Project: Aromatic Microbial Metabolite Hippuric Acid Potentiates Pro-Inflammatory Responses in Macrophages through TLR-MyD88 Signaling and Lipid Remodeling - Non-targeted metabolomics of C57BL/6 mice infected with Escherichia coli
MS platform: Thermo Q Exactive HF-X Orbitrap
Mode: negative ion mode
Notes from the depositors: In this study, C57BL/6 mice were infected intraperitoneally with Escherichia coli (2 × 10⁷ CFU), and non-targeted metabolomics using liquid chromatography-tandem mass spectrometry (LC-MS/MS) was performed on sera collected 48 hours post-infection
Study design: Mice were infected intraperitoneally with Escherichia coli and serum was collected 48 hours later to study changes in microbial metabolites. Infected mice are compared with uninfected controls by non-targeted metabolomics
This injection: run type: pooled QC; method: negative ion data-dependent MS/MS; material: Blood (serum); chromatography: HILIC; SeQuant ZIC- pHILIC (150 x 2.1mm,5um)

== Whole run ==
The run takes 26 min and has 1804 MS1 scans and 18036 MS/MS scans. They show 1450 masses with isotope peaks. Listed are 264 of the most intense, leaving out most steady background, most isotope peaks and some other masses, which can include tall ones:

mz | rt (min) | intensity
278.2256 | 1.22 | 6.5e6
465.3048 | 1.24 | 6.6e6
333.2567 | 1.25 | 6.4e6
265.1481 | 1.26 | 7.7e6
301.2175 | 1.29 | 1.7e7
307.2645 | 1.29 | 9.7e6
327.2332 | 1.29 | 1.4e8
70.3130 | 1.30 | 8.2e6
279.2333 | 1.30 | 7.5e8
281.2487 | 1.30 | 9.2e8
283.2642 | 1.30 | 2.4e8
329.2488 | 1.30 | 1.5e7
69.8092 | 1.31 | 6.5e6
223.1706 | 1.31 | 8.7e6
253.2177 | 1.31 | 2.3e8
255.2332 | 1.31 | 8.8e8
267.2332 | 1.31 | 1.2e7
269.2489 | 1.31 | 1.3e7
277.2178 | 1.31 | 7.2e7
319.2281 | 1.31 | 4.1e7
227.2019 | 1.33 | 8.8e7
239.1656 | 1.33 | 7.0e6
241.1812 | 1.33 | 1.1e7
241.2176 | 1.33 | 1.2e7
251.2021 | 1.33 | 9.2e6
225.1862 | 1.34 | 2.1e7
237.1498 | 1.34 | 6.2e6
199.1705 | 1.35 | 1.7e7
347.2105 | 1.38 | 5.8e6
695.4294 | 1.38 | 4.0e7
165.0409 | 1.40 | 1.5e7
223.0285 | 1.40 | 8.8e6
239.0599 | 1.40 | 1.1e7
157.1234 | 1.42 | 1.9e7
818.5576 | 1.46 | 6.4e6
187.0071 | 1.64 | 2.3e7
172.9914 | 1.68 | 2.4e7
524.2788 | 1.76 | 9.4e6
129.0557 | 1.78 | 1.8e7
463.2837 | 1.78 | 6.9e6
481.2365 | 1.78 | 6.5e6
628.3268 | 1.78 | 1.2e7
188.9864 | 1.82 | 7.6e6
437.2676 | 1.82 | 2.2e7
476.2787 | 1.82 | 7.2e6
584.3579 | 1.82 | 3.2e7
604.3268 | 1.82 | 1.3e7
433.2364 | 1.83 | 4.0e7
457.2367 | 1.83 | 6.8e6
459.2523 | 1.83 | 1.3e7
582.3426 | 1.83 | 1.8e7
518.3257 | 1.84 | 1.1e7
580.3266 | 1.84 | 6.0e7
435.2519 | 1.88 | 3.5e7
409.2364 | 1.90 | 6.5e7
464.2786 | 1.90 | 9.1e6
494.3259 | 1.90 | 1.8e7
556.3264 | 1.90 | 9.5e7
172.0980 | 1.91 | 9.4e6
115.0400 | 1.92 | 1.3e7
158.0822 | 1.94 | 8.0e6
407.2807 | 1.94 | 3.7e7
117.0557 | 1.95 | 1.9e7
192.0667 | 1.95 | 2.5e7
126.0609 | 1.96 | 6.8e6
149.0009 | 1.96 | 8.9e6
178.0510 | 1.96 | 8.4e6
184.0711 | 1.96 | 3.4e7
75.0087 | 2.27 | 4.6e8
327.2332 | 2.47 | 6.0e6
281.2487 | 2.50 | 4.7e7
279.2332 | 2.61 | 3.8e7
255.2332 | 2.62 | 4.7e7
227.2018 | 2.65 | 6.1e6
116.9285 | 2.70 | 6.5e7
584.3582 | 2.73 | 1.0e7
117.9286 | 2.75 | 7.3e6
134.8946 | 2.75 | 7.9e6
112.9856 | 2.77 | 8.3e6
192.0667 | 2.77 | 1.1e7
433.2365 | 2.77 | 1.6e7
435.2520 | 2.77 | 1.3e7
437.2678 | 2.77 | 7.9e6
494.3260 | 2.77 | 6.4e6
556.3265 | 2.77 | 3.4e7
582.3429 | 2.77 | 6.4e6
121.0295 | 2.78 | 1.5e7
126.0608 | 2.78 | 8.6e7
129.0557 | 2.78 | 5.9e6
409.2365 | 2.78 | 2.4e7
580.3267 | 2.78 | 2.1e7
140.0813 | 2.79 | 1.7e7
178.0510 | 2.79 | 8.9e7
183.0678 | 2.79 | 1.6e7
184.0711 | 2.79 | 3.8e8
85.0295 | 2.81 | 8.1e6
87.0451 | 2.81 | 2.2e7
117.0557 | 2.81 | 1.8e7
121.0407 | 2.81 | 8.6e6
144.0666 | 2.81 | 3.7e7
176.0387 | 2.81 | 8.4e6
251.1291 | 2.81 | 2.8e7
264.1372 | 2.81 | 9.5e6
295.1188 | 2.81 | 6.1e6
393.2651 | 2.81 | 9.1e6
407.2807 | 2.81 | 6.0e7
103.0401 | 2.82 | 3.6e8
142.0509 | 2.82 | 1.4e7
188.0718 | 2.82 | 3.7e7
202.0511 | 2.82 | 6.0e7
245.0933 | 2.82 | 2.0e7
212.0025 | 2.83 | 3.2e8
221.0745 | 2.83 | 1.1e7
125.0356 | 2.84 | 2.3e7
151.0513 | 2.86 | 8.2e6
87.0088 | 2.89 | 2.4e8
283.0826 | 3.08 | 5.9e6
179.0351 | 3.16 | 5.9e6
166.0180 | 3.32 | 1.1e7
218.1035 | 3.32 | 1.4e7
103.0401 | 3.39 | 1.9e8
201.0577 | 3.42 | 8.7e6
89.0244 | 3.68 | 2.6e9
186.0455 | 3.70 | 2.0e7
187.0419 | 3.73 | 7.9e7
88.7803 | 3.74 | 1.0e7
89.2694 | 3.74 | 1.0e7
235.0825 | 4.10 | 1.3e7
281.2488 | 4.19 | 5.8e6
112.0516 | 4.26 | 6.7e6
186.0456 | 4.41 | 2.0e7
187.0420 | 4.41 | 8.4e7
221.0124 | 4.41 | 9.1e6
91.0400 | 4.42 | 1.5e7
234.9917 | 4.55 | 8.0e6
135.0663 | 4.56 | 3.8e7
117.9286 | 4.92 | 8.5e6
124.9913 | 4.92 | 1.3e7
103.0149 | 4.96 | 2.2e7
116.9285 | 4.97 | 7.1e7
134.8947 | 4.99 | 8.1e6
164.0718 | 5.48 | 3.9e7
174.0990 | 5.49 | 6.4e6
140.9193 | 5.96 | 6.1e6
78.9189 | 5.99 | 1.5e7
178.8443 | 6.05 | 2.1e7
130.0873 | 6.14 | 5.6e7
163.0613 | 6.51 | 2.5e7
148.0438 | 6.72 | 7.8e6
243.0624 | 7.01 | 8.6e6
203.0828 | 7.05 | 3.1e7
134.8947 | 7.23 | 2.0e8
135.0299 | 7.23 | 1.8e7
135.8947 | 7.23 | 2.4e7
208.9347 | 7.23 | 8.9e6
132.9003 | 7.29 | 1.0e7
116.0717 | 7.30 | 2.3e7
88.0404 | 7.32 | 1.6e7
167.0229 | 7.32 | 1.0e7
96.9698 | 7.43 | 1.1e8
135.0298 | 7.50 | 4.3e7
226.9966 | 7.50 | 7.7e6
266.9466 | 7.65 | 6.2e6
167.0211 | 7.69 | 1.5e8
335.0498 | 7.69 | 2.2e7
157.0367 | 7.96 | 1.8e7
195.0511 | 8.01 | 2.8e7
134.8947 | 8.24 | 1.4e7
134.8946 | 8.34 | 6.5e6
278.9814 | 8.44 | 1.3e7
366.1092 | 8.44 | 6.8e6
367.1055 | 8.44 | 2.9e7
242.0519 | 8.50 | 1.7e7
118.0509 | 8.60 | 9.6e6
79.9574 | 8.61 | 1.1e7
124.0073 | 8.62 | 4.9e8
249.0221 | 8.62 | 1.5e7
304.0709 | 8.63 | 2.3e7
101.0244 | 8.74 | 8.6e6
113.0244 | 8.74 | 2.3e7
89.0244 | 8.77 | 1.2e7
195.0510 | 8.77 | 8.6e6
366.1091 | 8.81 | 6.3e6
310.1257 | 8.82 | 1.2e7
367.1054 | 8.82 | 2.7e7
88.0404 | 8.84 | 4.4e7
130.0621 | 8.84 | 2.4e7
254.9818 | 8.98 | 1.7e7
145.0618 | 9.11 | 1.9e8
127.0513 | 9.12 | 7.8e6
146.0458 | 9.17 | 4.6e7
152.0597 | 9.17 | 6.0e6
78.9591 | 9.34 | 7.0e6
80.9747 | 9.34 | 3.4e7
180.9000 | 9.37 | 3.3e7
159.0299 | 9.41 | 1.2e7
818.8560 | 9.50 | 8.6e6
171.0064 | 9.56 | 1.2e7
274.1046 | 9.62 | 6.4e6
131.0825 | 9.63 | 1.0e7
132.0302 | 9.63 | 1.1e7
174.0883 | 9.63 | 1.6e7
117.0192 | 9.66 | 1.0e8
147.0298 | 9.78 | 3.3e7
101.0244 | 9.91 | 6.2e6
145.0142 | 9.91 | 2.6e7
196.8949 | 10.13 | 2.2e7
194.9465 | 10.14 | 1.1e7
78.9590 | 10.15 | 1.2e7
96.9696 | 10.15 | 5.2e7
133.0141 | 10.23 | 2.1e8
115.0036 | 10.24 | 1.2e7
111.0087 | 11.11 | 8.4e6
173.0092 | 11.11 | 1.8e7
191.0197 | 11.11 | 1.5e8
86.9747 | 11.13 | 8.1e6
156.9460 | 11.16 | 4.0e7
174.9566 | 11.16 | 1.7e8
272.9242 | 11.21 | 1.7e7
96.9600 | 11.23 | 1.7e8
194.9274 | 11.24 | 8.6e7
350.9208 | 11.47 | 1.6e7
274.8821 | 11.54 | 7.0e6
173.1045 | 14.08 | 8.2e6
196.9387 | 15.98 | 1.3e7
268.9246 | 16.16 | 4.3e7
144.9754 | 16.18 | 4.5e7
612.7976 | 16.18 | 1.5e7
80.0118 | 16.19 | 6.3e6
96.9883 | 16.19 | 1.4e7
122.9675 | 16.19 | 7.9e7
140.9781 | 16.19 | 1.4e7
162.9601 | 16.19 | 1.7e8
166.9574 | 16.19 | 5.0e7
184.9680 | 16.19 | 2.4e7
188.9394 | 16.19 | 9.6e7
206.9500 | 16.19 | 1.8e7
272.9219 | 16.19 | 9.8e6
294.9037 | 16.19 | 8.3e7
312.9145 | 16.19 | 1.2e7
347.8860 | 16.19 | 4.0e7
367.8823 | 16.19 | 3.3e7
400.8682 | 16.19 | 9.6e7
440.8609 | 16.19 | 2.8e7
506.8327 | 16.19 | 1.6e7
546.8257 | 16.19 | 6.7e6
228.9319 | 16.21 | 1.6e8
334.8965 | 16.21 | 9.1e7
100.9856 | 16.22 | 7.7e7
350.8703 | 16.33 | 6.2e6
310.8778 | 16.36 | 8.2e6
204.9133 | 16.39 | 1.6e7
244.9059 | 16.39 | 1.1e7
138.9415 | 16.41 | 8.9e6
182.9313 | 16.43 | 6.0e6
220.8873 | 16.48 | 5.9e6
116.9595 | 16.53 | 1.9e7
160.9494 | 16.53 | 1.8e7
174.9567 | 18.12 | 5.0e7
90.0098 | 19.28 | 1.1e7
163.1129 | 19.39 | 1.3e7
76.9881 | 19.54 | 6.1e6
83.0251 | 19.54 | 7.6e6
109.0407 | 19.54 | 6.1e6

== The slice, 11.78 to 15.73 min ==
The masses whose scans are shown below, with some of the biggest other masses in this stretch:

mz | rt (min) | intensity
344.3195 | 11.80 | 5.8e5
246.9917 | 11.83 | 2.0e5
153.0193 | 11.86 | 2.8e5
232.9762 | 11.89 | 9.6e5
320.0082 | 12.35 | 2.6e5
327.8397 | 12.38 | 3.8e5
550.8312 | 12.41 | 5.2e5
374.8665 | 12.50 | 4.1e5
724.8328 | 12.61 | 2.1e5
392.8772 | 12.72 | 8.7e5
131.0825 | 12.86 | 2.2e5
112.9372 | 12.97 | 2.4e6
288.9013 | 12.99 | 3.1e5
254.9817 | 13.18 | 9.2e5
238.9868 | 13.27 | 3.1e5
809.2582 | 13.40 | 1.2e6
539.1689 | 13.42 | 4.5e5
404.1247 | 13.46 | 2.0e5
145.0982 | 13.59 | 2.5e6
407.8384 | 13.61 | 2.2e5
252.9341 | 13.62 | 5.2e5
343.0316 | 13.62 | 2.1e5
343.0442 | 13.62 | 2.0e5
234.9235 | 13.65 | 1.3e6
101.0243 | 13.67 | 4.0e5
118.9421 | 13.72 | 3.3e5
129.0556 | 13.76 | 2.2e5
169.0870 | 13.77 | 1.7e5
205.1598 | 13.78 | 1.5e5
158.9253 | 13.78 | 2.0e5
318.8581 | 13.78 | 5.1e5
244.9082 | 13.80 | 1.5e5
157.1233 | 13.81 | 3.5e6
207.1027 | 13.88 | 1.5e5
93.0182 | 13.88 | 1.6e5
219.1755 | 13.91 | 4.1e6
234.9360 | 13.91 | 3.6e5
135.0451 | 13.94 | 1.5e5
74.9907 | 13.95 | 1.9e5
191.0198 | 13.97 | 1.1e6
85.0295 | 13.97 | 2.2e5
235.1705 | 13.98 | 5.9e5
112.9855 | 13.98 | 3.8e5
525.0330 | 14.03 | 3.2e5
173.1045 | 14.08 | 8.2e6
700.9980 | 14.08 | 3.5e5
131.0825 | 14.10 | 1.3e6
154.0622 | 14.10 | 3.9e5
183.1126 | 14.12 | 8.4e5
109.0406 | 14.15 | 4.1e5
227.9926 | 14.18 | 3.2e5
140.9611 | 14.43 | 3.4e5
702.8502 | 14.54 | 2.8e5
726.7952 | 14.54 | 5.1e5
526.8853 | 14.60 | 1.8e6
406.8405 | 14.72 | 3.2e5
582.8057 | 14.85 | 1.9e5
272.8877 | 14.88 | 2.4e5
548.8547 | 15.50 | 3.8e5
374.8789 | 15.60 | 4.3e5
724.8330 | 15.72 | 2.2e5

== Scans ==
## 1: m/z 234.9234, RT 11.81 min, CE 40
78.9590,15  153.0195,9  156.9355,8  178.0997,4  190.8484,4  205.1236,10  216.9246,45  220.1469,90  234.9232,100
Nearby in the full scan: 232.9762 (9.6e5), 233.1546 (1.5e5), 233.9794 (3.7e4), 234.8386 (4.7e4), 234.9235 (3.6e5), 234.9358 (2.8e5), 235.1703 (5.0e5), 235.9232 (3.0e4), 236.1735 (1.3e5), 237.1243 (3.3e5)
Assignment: Reads as inorganic or metal-containing ion. Confidence 0.80. The spectrum may be mixed.

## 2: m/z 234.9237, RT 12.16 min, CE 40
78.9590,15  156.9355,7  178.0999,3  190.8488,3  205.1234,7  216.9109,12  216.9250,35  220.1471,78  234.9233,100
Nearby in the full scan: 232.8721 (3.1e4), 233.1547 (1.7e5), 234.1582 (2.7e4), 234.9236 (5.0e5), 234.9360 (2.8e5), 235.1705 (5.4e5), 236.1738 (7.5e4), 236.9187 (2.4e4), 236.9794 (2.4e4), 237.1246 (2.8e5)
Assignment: Reads as inorganic or metal-containing ion. Confidence 0.80. The spectrum may be mixed.

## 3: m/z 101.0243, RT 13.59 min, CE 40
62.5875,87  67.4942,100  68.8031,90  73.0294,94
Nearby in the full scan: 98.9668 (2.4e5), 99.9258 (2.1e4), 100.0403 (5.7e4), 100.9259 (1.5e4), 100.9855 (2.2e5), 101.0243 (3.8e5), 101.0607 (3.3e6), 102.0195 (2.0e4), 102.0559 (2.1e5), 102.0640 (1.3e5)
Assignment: Best ion formula, uncertain: C4H5O3-. This ion alone may not settle the call. The spectrum may be mixed.

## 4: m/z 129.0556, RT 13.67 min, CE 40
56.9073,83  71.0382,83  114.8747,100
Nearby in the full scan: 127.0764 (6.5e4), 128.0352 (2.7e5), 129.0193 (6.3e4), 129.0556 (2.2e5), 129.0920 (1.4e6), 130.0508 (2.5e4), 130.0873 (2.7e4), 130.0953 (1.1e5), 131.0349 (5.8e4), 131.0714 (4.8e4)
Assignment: Best ion formula, uncertain: C6H9O3-. The spectrum may be mixed.

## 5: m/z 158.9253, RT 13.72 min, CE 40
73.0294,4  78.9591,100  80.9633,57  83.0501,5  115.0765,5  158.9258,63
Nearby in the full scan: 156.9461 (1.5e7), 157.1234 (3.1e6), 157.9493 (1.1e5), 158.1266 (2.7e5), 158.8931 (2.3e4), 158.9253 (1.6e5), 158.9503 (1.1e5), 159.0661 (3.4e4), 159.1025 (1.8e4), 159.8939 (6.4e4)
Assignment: Reads as inorganic or metal-containing ion. Confidence 0.80. The spectrum may be mixed.

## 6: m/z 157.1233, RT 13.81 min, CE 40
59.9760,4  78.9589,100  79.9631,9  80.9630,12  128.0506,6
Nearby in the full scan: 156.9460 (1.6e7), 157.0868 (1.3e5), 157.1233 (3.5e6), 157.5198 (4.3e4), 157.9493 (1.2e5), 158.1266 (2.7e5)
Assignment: Best ion formula, uncertain: C9H17O2-. Some main peaks are unassigned, so the spectrum may be mixed. The spectrum may be mixed.

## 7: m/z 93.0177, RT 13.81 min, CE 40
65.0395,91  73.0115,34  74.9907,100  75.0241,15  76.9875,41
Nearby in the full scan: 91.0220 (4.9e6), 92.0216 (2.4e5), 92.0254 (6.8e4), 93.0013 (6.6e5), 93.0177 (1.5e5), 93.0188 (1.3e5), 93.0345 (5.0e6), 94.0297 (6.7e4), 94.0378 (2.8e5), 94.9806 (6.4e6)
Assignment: Mass differences fit HF to 73.0115. No formula scored well. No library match. The spectrum may be mixed.

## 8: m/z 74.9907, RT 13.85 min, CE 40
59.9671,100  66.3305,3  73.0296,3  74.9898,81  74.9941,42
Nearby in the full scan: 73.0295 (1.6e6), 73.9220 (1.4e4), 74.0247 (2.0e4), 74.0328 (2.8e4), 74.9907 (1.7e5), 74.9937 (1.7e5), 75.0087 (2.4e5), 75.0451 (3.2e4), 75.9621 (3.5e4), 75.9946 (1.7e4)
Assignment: Likely formula C2H4OS ([M-H]-, ion C2H3OS-). Confidence 0.88. The spectrum may be mixed.
Candidates for C2H4OS [M-H]-, with the chance of each:
Thioacetic acid, CC(=O)S (0.43)
other (0.57)

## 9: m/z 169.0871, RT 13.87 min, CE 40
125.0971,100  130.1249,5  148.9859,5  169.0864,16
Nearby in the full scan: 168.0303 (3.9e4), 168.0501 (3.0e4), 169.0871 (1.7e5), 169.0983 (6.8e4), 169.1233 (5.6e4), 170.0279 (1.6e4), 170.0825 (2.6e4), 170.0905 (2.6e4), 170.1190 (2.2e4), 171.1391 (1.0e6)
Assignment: Likely formula C9H14O3 ([M-H]-, ion C9H13O3-). Confidence 0.91.
Peaks:
m/z 125.0971 C8H13O- (CO2 lost)
m/z 169.0864 C9H13O3- precursor

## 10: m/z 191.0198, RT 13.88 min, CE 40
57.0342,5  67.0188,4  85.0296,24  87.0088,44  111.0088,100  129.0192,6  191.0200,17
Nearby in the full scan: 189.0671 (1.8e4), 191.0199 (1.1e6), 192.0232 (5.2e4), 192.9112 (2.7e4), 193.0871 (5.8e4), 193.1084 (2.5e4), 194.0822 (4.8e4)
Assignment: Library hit: Citric acid; C6H8O7; [M-H]-; C(C(=O)O)C(O)(CC(=O)O)C(=O)O.
Peaks:
m/z 57.0342 C3H5O-
m/z 85.0296 C4H5O2-
m/z 87.0088 C3H3O3-
m/z 111.0088 C5H3O3- (CH4O4 lost)
m/z 129.0192 C5H5O4- (CH2O3 lost)
m/z 191.0200 C6H7O7- precursor

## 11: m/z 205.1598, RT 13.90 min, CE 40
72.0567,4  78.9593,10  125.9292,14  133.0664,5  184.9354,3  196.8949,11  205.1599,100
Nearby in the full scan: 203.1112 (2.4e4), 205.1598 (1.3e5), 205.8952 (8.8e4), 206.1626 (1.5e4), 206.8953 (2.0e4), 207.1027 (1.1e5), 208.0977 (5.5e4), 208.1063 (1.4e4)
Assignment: Likely formula C14H22O ([M-H]-, ion C14H21O-).

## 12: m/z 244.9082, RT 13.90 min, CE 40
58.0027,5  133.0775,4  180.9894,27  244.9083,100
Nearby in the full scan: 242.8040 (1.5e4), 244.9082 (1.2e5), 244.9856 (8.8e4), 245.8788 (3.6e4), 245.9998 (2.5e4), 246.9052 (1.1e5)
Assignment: Best ion formula, uncertain: C8Cl3N2O-.

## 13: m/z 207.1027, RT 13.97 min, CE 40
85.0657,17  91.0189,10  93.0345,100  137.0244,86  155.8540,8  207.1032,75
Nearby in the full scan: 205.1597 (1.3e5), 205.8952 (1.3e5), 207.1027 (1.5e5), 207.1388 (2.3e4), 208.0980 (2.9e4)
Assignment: Likely formula C12H16O3 ([M-H]-, ion C12H15O3-). Confidence 1.00. Likely class: Benzene and substituted derivatives.
Peaks:
m/z 85.0657 C5H9O-
m/z 93.0345 C6H5O-
m/z 137.0244 C7H5O3- (C5H10 lost)
m/z 207.1032 C12H15O3- precursor
Candidates for C12H16O3 [M-H]-, with the chance of each:
Isoamyl salicylate, CC(C)CCOC(=O)c1ccccc1O (0.32)
Amyl salicylate, CCCCCOC(=O)c1ccccc1O (0.21)
2-methylbutyl 2-hydroxybenzoate, CCC(C)COC(=O)c1ccccc1O (0.04)
other (0.43)

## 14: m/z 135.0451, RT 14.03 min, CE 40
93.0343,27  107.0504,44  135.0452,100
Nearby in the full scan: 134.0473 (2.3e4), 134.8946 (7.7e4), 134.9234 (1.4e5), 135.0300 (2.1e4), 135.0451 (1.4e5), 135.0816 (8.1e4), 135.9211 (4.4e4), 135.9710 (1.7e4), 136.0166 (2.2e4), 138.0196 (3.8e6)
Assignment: Likely formula C8H8O2 ([M-H]-, ion C8H7O2-). Confidence 0.85. The spectrum may be mixed.
Peaks:
m/z 93.0343 C6H5O- (C2H2O lost)
m/z 107.0504 C7H7O- (CO lost)
m/z 135.0452 C8H7O2- precursor
Candidates for C8H8O2 [M-H]-, with the chance of each:
Phenylacetic acid, O=C(O)Cc1ccccc1 (0.12)
2'-Hydroxyacetophenone, CC(=O)c1ccccc1O (0.09)
2-Hydroxyacetophenone, O=C(CO)c1ccccc1 (0.05)
4-Hydroxyphenylacetaldehyde, O=CCc1ccc(O)cc1 (0.04)
Benzyl formate, O=COCc1ccccc1 (0.03)
other (0.67)

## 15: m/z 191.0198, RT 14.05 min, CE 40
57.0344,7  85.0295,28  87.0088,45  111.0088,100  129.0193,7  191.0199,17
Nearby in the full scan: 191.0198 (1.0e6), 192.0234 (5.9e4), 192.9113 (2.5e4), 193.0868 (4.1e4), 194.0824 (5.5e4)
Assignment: Citric acid, C6H8O7, [M-H]-, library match (level 2). SMILES O=C(O)CC(O)(CC(=O)O)C(=O)O. (Carboxylic acids and derivatives).
Peaks:
m/z 57.0344 C3H5O-
m/z 85.0295 C4H5O2-
m/z 87.0088 C3H3O3-
m/z 111.0088 C5H3O3- (CH4O4 lost)
m/z 129.0193 C5H5O4- (CH2O3 lost)
m/z 191.0199 C6H7O7- precursor

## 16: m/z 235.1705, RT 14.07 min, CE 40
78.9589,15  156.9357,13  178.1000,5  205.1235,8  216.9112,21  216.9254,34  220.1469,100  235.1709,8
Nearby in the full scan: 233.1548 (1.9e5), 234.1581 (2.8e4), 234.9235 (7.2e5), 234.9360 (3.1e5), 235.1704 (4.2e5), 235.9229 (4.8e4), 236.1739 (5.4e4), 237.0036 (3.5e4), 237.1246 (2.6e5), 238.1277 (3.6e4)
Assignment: [M-H]- of C15H24O2; best candidate, uncertain: 2,6-di-tert-butyl-4-methoxyphenol, COc1cc(C(C)(C)C)c(O)c(C(C)(C)C)c1. Confidence 0.54. The spectrum may be mixed.
Peaks:
m/z 205.1235 C13H17O2- (C2H6 lost)
m/z 220.1469 C14H20O2-•
m/z 235.1709 C15H23O2- precursor
Candidates for C15H24O2 [M-H]-, with the chance of each:
2,6-di-tert-butyl-4-methoxyphenol, COc1cc(C(C)(C)C)c(O)c(C(C)(C)C)c1 (0.54)
2,5-Di-tert-butyl-4-methoxyphenol, COc1cc(C(C)(C)C)c(O)cc1C(C)(C)C (0.17)
other (0.29)

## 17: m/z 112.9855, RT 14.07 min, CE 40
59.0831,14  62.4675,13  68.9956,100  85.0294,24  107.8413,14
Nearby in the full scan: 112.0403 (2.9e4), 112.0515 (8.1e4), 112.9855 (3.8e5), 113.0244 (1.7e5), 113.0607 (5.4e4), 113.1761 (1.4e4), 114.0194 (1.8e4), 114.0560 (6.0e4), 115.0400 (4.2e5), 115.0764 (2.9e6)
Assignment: Likely Trifluoroacetic acid, O=C(O)C(F)(F)F (C2HF3O2, [M-H]-). Confidence 0.79. Likely class: Carboxylic acids and derivatives.
Peaks:
m/z 68.9956 CF3- (CO2 lost)
Candidates for C2HF3O2 [M-H]-, with the chance of each:
Trifluoroacetic acid, O=C(O)C(F)(F)F (0.79)
other (0.21)

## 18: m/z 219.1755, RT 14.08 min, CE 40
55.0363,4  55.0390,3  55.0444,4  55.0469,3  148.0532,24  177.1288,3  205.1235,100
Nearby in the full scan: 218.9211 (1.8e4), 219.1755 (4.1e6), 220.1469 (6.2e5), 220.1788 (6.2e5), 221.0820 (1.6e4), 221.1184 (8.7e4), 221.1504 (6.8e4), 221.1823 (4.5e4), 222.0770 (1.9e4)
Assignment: Best ion formula, uncertain: C15H23O-. Some main peaks are unassigned, so the spectrum may be mixed.

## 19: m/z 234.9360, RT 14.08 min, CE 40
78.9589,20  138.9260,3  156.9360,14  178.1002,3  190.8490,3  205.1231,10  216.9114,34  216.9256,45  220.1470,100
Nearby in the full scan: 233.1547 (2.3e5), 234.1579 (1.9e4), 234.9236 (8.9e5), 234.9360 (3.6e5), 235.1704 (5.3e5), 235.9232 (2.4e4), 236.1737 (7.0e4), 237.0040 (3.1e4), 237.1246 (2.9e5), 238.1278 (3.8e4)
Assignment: Reads as inorganic or metal-containing ion. Confidence 0.80. The spectrum may be mixed.

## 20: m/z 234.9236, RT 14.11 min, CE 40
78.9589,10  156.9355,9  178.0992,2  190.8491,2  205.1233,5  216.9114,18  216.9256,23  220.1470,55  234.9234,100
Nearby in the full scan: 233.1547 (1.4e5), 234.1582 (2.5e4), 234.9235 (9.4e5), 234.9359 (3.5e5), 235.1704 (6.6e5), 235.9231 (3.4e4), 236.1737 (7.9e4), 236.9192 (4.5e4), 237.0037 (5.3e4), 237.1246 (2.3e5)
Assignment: Reads as inorganic or metal-containing ion. Confidence 0.80. The spectrum may be mixed.

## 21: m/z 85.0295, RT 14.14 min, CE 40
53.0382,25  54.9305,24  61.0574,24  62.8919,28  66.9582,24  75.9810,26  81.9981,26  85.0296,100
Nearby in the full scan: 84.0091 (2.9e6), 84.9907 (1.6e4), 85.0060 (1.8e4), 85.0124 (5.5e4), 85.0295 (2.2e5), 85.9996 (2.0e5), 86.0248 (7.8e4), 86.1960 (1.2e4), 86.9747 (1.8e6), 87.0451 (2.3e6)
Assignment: Ion formula C4H5O2-; adduct and structure open. Possibly formed in the source.

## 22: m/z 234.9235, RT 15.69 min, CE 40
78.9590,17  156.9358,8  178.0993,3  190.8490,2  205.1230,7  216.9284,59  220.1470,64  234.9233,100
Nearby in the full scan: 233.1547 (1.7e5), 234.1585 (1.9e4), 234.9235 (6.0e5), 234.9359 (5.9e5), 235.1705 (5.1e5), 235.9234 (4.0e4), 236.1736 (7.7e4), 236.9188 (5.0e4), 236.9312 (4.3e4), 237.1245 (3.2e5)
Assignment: Reads as inorganic or metal-containing ion. Confidence 0.80. The spectrum may be mixed.

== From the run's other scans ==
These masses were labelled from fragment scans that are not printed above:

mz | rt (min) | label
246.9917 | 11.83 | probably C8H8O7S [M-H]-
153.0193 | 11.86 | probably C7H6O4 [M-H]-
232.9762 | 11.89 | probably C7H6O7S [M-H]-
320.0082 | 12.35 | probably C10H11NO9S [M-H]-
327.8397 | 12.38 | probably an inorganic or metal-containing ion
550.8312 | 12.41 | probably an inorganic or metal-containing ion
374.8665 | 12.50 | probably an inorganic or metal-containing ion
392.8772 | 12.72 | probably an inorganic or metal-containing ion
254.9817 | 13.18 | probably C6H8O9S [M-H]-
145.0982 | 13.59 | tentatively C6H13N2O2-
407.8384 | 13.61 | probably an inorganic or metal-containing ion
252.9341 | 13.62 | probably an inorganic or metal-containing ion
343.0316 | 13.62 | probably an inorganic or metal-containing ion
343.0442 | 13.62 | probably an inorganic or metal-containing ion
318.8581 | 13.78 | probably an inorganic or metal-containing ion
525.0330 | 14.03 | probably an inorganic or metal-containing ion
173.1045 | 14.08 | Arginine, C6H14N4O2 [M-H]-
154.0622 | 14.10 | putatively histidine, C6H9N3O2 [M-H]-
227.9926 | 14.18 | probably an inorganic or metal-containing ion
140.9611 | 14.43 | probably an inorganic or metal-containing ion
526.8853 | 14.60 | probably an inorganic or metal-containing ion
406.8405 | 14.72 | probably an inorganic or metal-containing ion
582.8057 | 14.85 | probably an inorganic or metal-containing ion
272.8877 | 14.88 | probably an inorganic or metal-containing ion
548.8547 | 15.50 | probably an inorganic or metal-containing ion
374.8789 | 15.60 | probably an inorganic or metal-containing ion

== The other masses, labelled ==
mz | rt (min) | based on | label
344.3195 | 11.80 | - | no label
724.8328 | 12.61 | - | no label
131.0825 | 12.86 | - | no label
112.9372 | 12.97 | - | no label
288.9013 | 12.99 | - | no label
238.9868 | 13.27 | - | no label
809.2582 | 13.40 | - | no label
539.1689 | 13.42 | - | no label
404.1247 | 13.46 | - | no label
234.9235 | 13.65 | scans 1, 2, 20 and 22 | probably an inorganic or metal-containing ion
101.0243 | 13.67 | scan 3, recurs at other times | tentatively C4H5O3- (the spectrum may be mixed) (perhaps background, or a peak's tail)
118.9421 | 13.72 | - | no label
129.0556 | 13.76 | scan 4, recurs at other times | tentatively C6H9O3- (the spectrum may be mixed) (perhaps background, or a peak's tail)
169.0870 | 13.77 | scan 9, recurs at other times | probably C9H14O3 [M-H]- (perhaps background, or a peak's tail)
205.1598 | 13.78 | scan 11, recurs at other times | probably C14H22O [M-H]- (perhaps background, or a peak's tail)
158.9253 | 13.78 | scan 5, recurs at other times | probably an inorganic or metal-containing ion (perhaps background, or a peak's tail)
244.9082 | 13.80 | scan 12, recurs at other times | tentatively C8Cl3N2O- (perhaps background, or a peak's tail)
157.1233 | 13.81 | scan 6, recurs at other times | tentatively C9H17O2- (the spectrum may be mixed) (perhaps background, or a peak's tail)
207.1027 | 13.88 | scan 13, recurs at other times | probably C12H16O3 [M-H]- (perhaps background, or a peak's tail)
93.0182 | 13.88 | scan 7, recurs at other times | no label (perhaps background, or a peak's tail)
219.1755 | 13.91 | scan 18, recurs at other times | tentatively C15H23O- (the spectrum may be mixed) (perhaps background, or a peak's tail)
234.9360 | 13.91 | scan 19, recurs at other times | probably an inorganic or metal-containing ion (perhaps background, or a peak's tail)
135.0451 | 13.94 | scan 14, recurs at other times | probably C8H8O2 [M-H]- (the spectrum may be mixed) (perhaps background, or a peak's tail)
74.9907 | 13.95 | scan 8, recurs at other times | probably C2H4OS [M-H]- (the spectrum may be mixed) (perhaps background, or a peak's tail)
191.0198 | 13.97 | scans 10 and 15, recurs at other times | putatively Citric acid, C6H8O7 [M-H]- (perhaps background, or a peak's tail)
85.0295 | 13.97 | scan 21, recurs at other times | probably C4H5O2- (perhaps background, or a peak's tail)
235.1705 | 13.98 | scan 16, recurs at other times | tentatively 2,6-di-tert-butyl-4-methoxyphenol, C15H24O2 [M-H]- (the spectrum may be mixed), usually a lab contaminant (perhaps background, or a peak's tail)
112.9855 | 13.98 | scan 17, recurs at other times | likely Trifluoroacetic acid, C2HF3O2 [M-H]-, usually a lab contaminant (perhaps background, or a peak's tail)
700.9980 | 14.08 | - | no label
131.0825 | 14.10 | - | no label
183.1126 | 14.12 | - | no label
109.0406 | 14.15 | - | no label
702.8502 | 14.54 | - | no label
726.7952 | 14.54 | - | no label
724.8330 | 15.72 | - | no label